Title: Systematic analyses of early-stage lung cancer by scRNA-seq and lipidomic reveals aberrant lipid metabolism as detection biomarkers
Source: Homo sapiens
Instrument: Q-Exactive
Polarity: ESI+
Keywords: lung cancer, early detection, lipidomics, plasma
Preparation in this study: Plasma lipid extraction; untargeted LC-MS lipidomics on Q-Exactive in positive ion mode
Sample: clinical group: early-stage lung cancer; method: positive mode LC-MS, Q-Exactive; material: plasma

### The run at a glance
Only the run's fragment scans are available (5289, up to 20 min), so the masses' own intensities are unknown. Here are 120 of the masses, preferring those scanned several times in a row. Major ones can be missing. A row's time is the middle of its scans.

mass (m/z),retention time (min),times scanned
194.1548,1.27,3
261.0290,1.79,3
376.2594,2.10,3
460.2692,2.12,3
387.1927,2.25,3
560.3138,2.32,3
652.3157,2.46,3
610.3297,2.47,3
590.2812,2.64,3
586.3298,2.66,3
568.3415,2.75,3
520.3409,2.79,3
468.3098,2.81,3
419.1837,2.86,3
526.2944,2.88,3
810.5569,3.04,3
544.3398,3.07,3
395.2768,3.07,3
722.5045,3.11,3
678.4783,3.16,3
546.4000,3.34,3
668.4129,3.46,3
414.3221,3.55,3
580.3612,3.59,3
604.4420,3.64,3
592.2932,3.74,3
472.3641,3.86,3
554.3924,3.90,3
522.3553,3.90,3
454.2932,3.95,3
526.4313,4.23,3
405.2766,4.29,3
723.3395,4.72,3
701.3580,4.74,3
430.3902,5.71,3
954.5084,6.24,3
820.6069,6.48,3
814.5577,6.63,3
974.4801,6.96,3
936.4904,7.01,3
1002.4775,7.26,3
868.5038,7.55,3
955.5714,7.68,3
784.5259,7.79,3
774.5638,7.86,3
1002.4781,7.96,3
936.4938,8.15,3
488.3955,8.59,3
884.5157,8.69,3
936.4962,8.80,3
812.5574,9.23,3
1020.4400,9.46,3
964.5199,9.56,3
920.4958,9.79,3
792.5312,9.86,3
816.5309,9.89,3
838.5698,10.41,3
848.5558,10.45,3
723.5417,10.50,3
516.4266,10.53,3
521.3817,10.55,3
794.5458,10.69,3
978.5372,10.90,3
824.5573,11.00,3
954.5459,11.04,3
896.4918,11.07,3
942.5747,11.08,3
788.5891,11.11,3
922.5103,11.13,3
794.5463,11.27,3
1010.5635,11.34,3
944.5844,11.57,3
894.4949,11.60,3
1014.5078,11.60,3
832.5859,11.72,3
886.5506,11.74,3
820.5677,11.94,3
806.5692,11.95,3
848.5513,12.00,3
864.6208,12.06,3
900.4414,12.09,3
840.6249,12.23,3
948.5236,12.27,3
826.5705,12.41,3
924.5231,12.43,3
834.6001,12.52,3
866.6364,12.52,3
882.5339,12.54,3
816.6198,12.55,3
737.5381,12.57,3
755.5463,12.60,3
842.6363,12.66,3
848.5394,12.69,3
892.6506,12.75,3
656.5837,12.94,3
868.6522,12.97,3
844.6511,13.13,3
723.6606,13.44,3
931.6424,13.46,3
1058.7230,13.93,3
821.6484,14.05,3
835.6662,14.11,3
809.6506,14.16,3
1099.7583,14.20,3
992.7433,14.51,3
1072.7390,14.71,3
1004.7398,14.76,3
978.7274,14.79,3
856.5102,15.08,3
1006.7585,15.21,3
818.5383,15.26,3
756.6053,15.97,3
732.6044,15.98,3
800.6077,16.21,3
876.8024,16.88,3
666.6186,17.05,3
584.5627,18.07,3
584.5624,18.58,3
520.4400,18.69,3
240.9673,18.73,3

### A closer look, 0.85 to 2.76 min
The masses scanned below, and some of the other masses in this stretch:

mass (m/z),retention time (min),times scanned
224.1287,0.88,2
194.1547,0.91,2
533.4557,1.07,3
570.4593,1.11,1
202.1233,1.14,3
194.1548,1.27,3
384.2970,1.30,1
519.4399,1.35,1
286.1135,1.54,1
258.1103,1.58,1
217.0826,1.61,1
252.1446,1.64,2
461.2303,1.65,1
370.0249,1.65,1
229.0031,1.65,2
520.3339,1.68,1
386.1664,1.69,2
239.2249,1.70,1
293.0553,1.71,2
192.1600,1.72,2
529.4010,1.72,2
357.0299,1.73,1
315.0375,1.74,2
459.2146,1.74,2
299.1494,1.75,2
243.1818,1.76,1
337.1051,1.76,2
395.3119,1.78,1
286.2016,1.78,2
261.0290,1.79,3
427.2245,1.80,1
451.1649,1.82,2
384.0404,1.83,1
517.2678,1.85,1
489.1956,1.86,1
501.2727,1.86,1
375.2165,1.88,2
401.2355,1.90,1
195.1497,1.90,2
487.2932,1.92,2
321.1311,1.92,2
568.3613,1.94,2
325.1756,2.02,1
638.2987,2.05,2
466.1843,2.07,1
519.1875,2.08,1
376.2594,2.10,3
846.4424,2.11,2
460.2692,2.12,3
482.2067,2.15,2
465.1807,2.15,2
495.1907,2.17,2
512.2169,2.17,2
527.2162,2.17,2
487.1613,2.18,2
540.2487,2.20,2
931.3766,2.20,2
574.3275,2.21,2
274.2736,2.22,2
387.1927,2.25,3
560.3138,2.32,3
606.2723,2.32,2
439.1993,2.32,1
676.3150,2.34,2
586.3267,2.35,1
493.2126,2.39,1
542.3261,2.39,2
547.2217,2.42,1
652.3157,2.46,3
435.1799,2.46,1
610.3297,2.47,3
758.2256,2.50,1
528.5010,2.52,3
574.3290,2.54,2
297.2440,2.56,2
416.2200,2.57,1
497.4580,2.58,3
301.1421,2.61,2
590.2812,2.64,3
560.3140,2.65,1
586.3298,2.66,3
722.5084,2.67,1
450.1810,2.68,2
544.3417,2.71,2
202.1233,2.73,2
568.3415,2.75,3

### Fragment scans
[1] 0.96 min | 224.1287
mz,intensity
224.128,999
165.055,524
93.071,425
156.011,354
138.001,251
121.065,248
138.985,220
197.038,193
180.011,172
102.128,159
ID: Tentative composition C12H18NO3+.

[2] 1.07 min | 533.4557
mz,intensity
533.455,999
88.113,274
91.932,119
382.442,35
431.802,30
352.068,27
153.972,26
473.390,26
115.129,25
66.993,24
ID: Ion formula C32H62NaO4+; adduct and structure open. This ion alone may not settle the call.

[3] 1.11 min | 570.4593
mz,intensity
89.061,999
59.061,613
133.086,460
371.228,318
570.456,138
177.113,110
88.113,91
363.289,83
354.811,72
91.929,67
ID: Tentative composition C29H64NO9+. (p = 0.60).
Ranked candidates for C29H60O9 [M+NH4]+: CCCCCCCCCCCC(C)OCCOCCOCCOCCOCCOCCOCCOCCO (0.17) | CCCCCCCCCCCCCOCCOCCOCCOCCOCCOCCOCCOCCO (0.15) | none of these (0.68)
Assigned peaks: 570.456 C29H64NO9+ (precursor) | 371.228 C16H35O9+ (C13H29N lost) | 177.113 C8H17O4+ | 133.086 C6H13O3+ | 89.061 C4H9O2+

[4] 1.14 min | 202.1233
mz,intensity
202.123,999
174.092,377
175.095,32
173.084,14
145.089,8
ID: Tentatively 6-ethoxy-2,4-dimethylquinoline, CCOc1ccc2nc(C)cc(C)c2c1 (C13H15NO, [M+H]+). (p = 0.66).
Ranked candidates for C13H15NO [M+H]+: 6-ethoxy-2,4-dimethylquinoline, CCOc1ccc2nc(C)cc(C)c2c1 (0.66) | none of these (0.34)
Assigned peaks: 202.123 C13H16NO+ (precursor) | 174.092 C11H12NO+ (C2H4 lost)

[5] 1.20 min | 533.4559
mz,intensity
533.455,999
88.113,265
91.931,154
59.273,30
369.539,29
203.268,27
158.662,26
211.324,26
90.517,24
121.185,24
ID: Ion formula C32H62NaO4+; adduct and structure open. This ion alone may not settle the call.

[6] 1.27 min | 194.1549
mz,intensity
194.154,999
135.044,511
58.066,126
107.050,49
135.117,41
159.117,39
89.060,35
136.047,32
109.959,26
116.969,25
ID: Likely formula C12H19NO ([M+H]+, ion C12H20NO+).

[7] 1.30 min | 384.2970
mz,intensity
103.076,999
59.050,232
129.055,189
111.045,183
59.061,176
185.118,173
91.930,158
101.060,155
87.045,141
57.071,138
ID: Tentative composition C18H42NO7+. (p = 0.53).
Ranked candidates for C18H38O7 [M+NH4]+: COCCOCC(COCCOC)(COCCOC)COC(C)(C)C (0.04) | CCCCOCCOCCOCOCOCCOCCOCCCC (in silico) (0.04) | CCCCCOCCOCCOCCOCCOCCOCCOC (0.04) | none of these (0.88)
Assigned peaks: 185.118 C10H17O3+ | 129.055 C6H9O3+ | 111.045 C6H7O2+ | 103.076 C5H11O2+ | 101.060 C5H9O2+ | 87.045 C4H7O2+ | 59.050 C3H7O+ | 57.071 C4H9+

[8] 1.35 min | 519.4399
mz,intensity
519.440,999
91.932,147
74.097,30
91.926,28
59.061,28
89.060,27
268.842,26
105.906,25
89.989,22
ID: Tentative composition C31H60NaO4+. This ion alone may not settle the call.

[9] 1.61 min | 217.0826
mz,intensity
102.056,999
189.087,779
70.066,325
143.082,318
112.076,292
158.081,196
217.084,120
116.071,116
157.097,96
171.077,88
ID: Likely formula C8H12N2O5 ([M+H]+, ion C8H13N2O5+). (p = 0.80).
Ranked candidates: Ethylenediaminetriacetic acid, O=C(O)CNCCN(CC(=O)O)CC(=O)O as [M+H-H2O]+ (0.06) | 2-[4-(carboxymethyl)-3-oxopiperazin-1-yl]acetic acid, O=C(O)CN1CCN(CC(=O)O)C(=O)C1 as [M+H]+ (0.04) | none of these (0.90)
Assigned peaks: 217.084 C8H13N2O5+ (precursor) | 189.087 C7H13N2O4+ (CO lost) | 171.077 C7H11N2O3+ (CH2O2 lost) | 158.081 C7H12NO3+ (CHNO2 lost) | 143.082 C6H11N2O2+ (C2H2O3 lost) | 116.071 C5H10NO2+ (C3H3NO3 lost) | 112.076 C6H10NO+ (C2H3NO4 lost) | 102.056 C4H8NO2+ (C4H5NO3 lost) | 70.066 C4H8N+ (C4H5NO5 lost)

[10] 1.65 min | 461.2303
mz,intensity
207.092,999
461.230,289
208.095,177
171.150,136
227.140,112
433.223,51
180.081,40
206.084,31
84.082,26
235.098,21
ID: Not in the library, but it fragments like Pratosartan (CCCc1nc2c(n1Cc1ccc(-c3ccccc3-c3nn[nH]n3)cc1)C(=O)CCCC2) offset by +34.0055 = +H2O2. Ion C25H29N6O3+, neutral C25H28N6O3. The link is tentative.
Assigned peaks: 461.230 C25H29N6O3+ (precursor) | 235.098 C14H11N4+ | 227.140 C11H19N2O3+ | 207.092 C14H11N2+ | 180.081 C13H10N+

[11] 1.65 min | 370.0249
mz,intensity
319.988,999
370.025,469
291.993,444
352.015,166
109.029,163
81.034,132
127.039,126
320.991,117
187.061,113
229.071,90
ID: Likely formula C16H13Cl2NO5 ([M+H]+, ion C16H14Cl2NO5+). (p = 0.93).
Ranked candidates for C16H13Cl2NO5 [M+H]+: COC(=O)c1c(C)nc(CO)c(C(=O)O)c1-c1cccc(Cl)c1Cl (0.38) | COC(=O)c1c(CO)nc(C)c(C(=O)O)c1-c1cccc(Cl)c1Cl (in silico) (0.09) | none of these (0.53)
Assigned peaks: 370.025 C16H14Cl2NO5+ (precursor) | 352.015 C16H12Cl2NO4+ (H2O lost) | 319.988 C15H8Cl2NO3+ | 291.993 C14H8Cl2NO2+ (C2H6O3 lost) | 187.061 C8H11O5+ (C8H3Cl2N lost) | 127.039 C6H7O3+ | 109.029 C6H5O2+ | 81.034 C5H5O+

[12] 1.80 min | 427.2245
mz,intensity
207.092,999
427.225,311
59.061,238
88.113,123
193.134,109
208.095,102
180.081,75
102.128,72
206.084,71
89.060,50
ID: [M+H]+ of C25H26N6O, probably Pratosartan, CCCc1nc2c(n1Cc1ccc(-c3ccccc3-c3nn[nH]n3)cc1)C(=O)CCCC2. (p = 0.79). Likely class: Benzene and substituted derivatives.
Ranked candidates for C25H26N6O [M+H]+: Pratosartan, CCCc1nc2c(n1Cc1ccc(-c3ccccc3-c3nn[nH]n3)cc1)C(=O)CCCC2 (0.79) | none of these (0.21)
Assigned peaks: 427.225 C25H27N6O+ (precursor) | 207.092 C14H11N2+ | 193.134 C11H17N2O+ from *n1c(CCC)nc2c1C(=O)CCCC2 | 180.081 C13H10N+ | 102.128 C6H16N+ | 88.113 C5H14N+ | 59.061 C2H7N2+

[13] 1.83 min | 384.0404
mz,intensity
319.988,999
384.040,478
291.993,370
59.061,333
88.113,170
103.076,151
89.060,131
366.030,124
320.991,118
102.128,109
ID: Likely formula C17H15Cl2NO5 ([M+H]+, ion C17H16Cl2NO5+). (p = 0.95).
Ranked candidates for C17H15Cl2NO5 [M+H]+: CCOC(=O)c1c(CO)nc(C)c(C(=O)O)c1-c1cccc(Cl)c1Cl (0.15) | CCOC(=O)c1c(C)nc(CO)c(C(=O)O)c1-c1cccc(Cl)c1Cl (0.14) | none of these (0.71)
Assigned peaks: 384.040 C17H16Cl2NO5+ (precursor) | 366.030 C17H14Cl2NO4+ (H2O lost) | 319.988 C15H8Cl2NO3+ | 291.993 C14H8Cl2NO2+ (C3H8O3 lost) | 103.076 C5H11O2+

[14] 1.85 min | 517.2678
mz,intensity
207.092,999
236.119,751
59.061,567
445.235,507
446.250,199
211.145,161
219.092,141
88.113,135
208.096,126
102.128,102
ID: Fragments with one fitting formula: 102.128 C6H16N+, 88.113 C5H14N+, 59.061 C2H7N2+.

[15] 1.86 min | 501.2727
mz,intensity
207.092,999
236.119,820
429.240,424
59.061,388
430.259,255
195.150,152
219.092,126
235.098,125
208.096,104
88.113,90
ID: Likely formula C27H32N8O2 ([M+H]+, ion C27H33N8O2+). (p = 0.93).
Assigned peaks: 430.259 C24H30N8+• | 429.240 C25H29N6O+ (C2H4N2O lost) | 236.119 C15H14N3+ | 235.098 C14H11N4+ | 219.092 C15H11N2+ | 207.092 C14H11N2+ | 195.150 C11H19N2O+ | 88.113 C5H14N+ | 59.061 C2H7N2+

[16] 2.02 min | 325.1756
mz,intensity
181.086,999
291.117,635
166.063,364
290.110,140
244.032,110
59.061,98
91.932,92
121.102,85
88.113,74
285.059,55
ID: Likely formula C16H24N2O5 ([M+H]+, ion C16H25N2O5+). This scan alone may not settle the call. (p = 0.71).
Assigned peaks: 181.086 C10H13O3+ (C6H12N2O2 lost) | 166.063 C9H10O3+• | 121.102 C9H13+ | 88.113 C5H14N+ | 59.061 C2H7N2+

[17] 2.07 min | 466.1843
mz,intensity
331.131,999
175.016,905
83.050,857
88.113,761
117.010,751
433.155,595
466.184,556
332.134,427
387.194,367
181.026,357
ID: Fragments with one fitting formula: 88.113 C5H14N+. Candidate ion formulas, none certain: C19H33NO10P+, score 0.20.

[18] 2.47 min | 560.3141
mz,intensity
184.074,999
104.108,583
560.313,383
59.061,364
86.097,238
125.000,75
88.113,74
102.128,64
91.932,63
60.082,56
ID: Fragments with one fitting formula: 104.108 C5H14NO+, 102.128 C6H16N+, 88.113 C5H14N+, 86.097 C5H12N+, 60.082 C3H10N+, 59.061 C2H7N2+.

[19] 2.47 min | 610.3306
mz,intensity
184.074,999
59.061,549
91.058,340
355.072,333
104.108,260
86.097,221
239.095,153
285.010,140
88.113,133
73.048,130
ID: Fragments with one fitting formula: 104.108 C5H14NO+, 88.113 C5H14N+, 86.097 C5H12N+, 59.061 C2H7N2+.

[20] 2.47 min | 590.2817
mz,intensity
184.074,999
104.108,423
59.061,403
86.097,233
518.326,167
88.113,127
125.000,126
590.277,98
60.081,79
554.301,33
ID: Fragments with one fitting formula: 104.108 C5H14NO+, 88.113 C5H14N+, 86.097 C5H12N+, 60.081 C3H10N+, 59.061 C2H7N2+.

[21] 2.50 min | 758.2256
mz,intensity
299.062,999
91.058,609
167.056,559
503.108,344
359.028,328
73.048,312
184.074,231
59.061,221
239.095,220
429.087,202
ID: Reads as siloxane background ion. (p = 0.95)

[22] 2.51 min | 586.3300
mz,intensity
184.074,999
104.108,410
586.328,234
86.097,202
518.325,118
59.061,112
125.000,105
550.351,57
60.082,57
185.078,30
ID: Fragments with one fitting formula: 104.108 C5H14NO+, 86.097 C5H12N+, 60.082 C3H10N+, 59.061 C2H7N2+.

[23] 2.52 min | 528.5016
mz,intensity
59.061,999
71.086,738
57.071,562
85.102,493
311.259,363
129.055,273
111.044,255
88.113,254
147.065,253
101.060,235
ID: Ion formula C32H66NO4+; adduct and structure open. (p = 0.95). Likely class: Fatty Acyls.
Assigned peaks: 147.065 C6H11O4+ | 129.055 C6H9O3+ | 111.044 C6H7O2+ | 101.060 C5H9O2+ | 85.102 C6H13+ | 71.086 C5H11+ | 57.071 C4H9+

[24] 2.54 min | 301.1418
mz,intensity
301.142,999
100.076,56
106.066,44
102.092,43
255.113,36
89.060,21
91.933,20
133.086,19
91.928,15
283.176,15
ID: Fragments with one fitting formula: 106.066 C7H8N+, 89.060 C4H9O2+.

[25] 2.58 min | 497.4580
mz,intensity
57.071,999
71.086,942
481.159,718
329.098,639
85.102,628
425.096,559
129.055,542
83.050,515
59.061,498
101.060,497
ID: Tentative composition C31H61O4+. (p = 0.70). Likely class: Fatty Acyls.
Assigned peaks: 129.055 C6H9O3+ | 101.060 C5H9O2+ | 85.102 C6H13+ | 83.050 C5H7O+ | 71.086 C5H11+ | 57.071 C4H9+

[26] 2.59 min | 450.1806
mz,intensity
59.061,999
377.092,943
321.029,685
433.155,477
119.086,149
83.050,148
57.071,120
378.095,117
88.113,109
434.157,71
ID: Neutral losses: NH3 to 433.155. Candidate ion formulas, none certain: C28H24N3O3+, score 0.68; C20H28N5O5S+, score 0.25. Top candidate: [M+H]+ of C28H23N3O3. Assuming C28H24N3O3+: assigned product ions: 433.155 C28H21N2O3+, 377.092 C24H13N2O3+, 119.086 C9H11+, 83.050 C5H7O+, 59.061 C2H7N2+, 57.071 C4H9+.

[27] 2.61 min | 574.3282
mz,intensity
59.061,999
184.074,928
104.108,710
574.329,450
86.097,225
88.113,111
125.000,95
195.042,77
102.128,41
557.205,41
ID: Tentative composition C26H54ClNO8P+. This scan alone may not settle the call. (p = 0.84).
Ranked candidates for C26H54ClNO8P [M]+: CCCCCCCCC(O)C(Cl)CCCCCCCC(=O)OC(CO)CO[P+]([O-])(O)OCC[N+](C)(C)C (0.10) | none of these (0.90)
Assigned peaks: 574.329 C26H54ClNO8P+ (precursor) | 104.108 C5H14NO+ | 102.128 C6H16N+ | 88.113 C5H14N+ | 86.097 C5H12N+

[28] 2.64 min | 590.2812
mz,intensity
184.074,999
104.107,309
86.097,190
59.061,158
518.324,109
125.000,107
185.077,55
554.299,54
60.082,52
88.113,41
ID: Candidate ion formulas, none certain: C32H45KN3O3S+, score 0.67. Top candidate: [M+K]+ of C32H45N3O3S. Assuming C32H45KN3O3S+: fragments: 125.000 C4H6KO2+, 104.107 C5H14NO+, 88.113 C5H14N+, 86.097 C5H12N+, 60.082 C3H10N+, 59.061 C2H7N2+.

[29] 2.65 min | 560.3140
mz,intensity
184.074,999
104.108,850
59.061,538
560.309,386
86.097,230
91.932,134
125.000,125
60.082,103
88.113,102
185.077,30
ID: Fragments with one fitting formula: 104.108 C5H14NO+, 88.113 C5H14N+, 86.097 C5H12N+, 60.082 C3H10N+, 59.061 C2H7N2+.

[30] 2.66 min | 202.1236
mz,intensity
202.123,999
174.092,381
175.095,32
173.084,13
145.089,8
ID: Tentatively 6-ethoxy-2,4-dimethylquinoline, CCOc1ccc2nc(C)cc(C)c2c1 (C13H15NO, [M+H]+). (p = 0.67). Likely class: Quinolines and derivatives.
Ranked candidates for C13H15NO [M+H]+: 6-ethoxy-2,4-dimethylquinoline, CCOc1ccc2nc(C)cc(C)c2c1 (0.67) | none of these (0.33)
Assigned peaks: 202.123 C13H16NO+ (precursor) | 174.092 C11H12NO+ (C2H4 lost)

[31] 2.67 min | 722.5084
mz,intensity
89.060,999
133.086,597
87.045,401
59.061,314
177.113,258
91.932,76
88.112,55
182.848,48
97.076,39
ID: Likely formula C37H68O12 ([M+NH4]+, ion C37H72NO12+). (p = 0.77).
Ranked candidates for C37H68O12 [M+NH4]+: CCCCCCCCCc1ccc(OCCOCCOCCOCCOCCOCCOCCOCCOCCOCCOCCO)cc1 (0.50) | none of these (0.50)
Assigned peaks: 177.113 C8H17O4+ | 133.086 C6H13O3+ | 89.060 C4H9O2+ | 87.045 C4H7O2+

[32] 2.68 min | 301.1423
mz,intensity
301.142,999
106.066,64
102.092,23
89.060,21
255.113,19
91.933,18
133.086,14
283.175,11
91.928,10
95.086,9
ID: Fragments with one fitting formula: 106.066 C7H8N+, 95.086 C7H11+, 89.060 C4H9O2+.

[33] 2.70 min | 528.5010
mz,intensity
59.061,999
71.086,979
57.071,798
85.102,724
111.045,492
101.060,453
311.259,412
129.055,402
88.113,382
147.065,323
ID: Ion formula C32H66NO4+; adduct and structure open. (p = 0.95). Likely class: Fatty Acyls.
Assigned peaks: 147.065 C6H11O4+ | 129.055 C6H9O3+ | 111.045 C6H7O2+ | 101.060 C5H9O2+ | 85.102 C6H13+ | 71.086 C5H11+ | 57.071 C4H9+

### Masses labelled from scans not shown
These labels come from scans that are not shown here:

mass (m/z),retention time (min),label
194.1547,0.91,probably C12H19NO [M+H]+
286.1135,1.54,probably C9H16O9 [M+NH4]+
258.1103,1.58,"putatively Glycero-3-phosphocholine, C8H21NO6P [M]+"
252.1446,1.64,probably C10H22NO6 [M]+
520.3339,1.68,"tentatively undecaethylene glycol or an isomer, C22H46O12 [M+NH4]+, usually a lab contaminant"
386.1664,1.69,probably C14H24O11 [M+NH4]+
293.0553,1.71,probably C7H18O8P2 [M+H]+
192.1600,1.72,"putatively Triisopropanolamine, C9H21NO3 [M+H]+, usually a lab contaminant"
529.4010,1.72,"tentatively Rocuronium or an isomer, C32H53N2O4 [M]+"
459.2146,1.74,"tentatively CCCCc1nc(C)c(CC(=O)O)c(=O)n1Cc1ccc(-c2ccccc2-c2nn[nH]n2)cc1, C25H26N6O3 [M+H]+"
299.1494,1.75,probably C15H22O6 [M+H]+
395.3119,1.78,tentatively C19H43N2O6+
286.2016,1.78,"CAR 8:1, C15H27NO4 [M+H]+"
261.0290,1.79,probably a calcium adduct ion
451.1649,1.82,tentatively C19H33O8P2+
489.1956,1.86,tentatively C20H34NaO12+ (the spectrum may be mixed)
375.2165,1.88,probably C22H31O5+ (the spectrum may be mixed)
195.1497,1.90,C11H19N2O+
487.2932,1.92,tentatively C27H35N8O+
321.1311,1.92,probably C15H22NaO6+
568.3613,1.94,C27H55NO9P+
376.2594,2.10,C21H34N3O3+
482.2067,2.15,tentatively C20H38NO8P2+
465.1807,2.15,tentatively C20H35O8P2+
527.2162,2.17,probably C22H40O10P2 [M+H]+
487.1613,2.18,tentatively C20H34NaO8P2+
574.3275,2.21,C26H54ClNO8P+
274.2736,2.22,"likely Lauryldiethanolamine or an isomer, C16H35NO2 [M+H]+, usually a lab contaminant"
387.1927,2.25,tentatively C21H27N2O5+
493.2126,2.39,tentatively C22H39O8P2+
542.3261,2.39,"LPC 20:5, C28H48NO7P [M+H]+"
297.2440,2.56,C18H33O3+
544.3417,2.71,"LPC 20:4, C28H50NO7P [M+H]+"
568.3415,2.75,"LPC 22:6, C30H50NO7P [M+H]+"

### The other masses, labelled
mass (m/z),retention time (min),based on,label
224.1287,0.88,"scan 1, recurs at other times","tentatively C12H18NO3+ (perhaps background, or a peak's tail)"
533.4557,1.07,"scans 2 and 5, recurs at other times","probably C32H62NaO4+ (perhaps background, or a peak's tail)"
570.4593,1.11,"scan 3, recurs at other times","tentatively C29H64NO9+ (perhaps background, or a peak's tail)"
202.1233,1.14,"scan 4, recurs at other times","tentatively 6-ethoxy-2,4-dimethylquinoline, C13H15NO [M+H]+ (perhaps background, or a peak's tail)"
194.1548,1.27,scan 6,probably C12H19NO [M+H]+
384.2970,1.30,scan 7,tentatively C18H42NO7+
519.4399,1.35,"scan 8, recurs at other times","tentatively C31H60NaO4+ (perhaps background, or a peak's tail)"
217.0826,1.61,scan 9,probably C8H12N2O5 [M+H]+
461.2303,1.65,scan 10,C25H29N6O3+
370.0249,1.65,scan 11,probably C16H13Cl2NO5 [M+H]+
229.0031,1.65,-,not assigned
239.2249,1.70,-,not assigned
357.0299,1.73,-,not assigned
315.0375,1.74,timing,probably [M+Na]+ of the molecule that gives 293.0553 (C7H18O8P2)
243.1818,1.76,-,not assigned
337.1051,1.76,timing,probably [M+K]+ of the molecule that gives 299.1494 (C15H22O6)
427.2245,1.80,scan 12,"likely Pratosartan, C25H26N6O [M+H]+"
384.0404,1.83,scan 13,probably C17H15Cl2NO5 [M+H]+
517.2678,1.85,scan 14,not assigned
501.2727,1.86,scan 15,probably C27H32N8O2 [M+H]+
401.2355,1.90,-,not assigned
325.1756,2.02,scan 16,probably C16H24N2O5 [M+H]+
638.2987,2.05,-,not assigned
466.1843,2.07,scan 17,not assigned
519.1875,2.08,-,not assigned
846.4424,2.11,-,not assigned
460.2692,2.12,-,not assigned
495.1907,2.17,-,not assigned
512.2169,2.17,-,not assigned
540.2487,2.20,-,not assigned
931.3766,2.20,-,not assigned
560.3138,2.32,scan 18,not assigned
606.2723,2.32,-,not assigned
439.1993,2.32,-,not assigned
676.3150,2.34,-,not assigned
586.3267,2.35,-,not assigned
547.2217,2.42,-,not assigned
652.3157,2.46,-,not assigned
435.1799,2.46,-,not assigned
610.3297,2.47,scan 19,not assigned
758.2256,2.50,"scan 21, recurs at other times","probably a siloxane background ion (perhaps background, or a peak's tail)"
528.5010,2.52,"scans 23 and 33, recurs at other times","C32H66NO4+ (perhaps background, or a peak's tail)"
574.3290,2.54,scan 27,tentatively C26H54ClNO8P+
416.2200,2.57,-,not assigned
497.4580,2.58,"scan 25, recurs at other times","tentatively C31H61O4+ (perhaps background, or a peak's tail)"
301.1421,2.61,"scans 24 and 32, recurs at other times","not assigned (perhaps background, or a peak's tail)"
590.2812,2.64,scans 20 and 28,not assigned
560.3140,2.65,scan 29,not assigned
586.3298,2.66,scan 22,not assigned
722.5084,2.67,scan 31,probably C37H68O12 [M+NH4]+
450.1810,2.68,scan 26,not assigned
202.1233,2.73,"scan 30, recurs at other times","tentatively 6-ethoxy-2,4-dimethylquinoline, C13H15NO [M+H]+ (perhaps background, or a peak's tail)"

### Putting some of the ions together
- At 1.71 min, 2 masses probably come from one molecule, C7H18O8P2: 293.0553 [M+H]+ and 315.0375 [M+Na]+.
- At 1.75 min, 2 masses probably come from one molecule, C15H22O6: 299.1494 [M+H]+ and 337.1051 [M+K]+.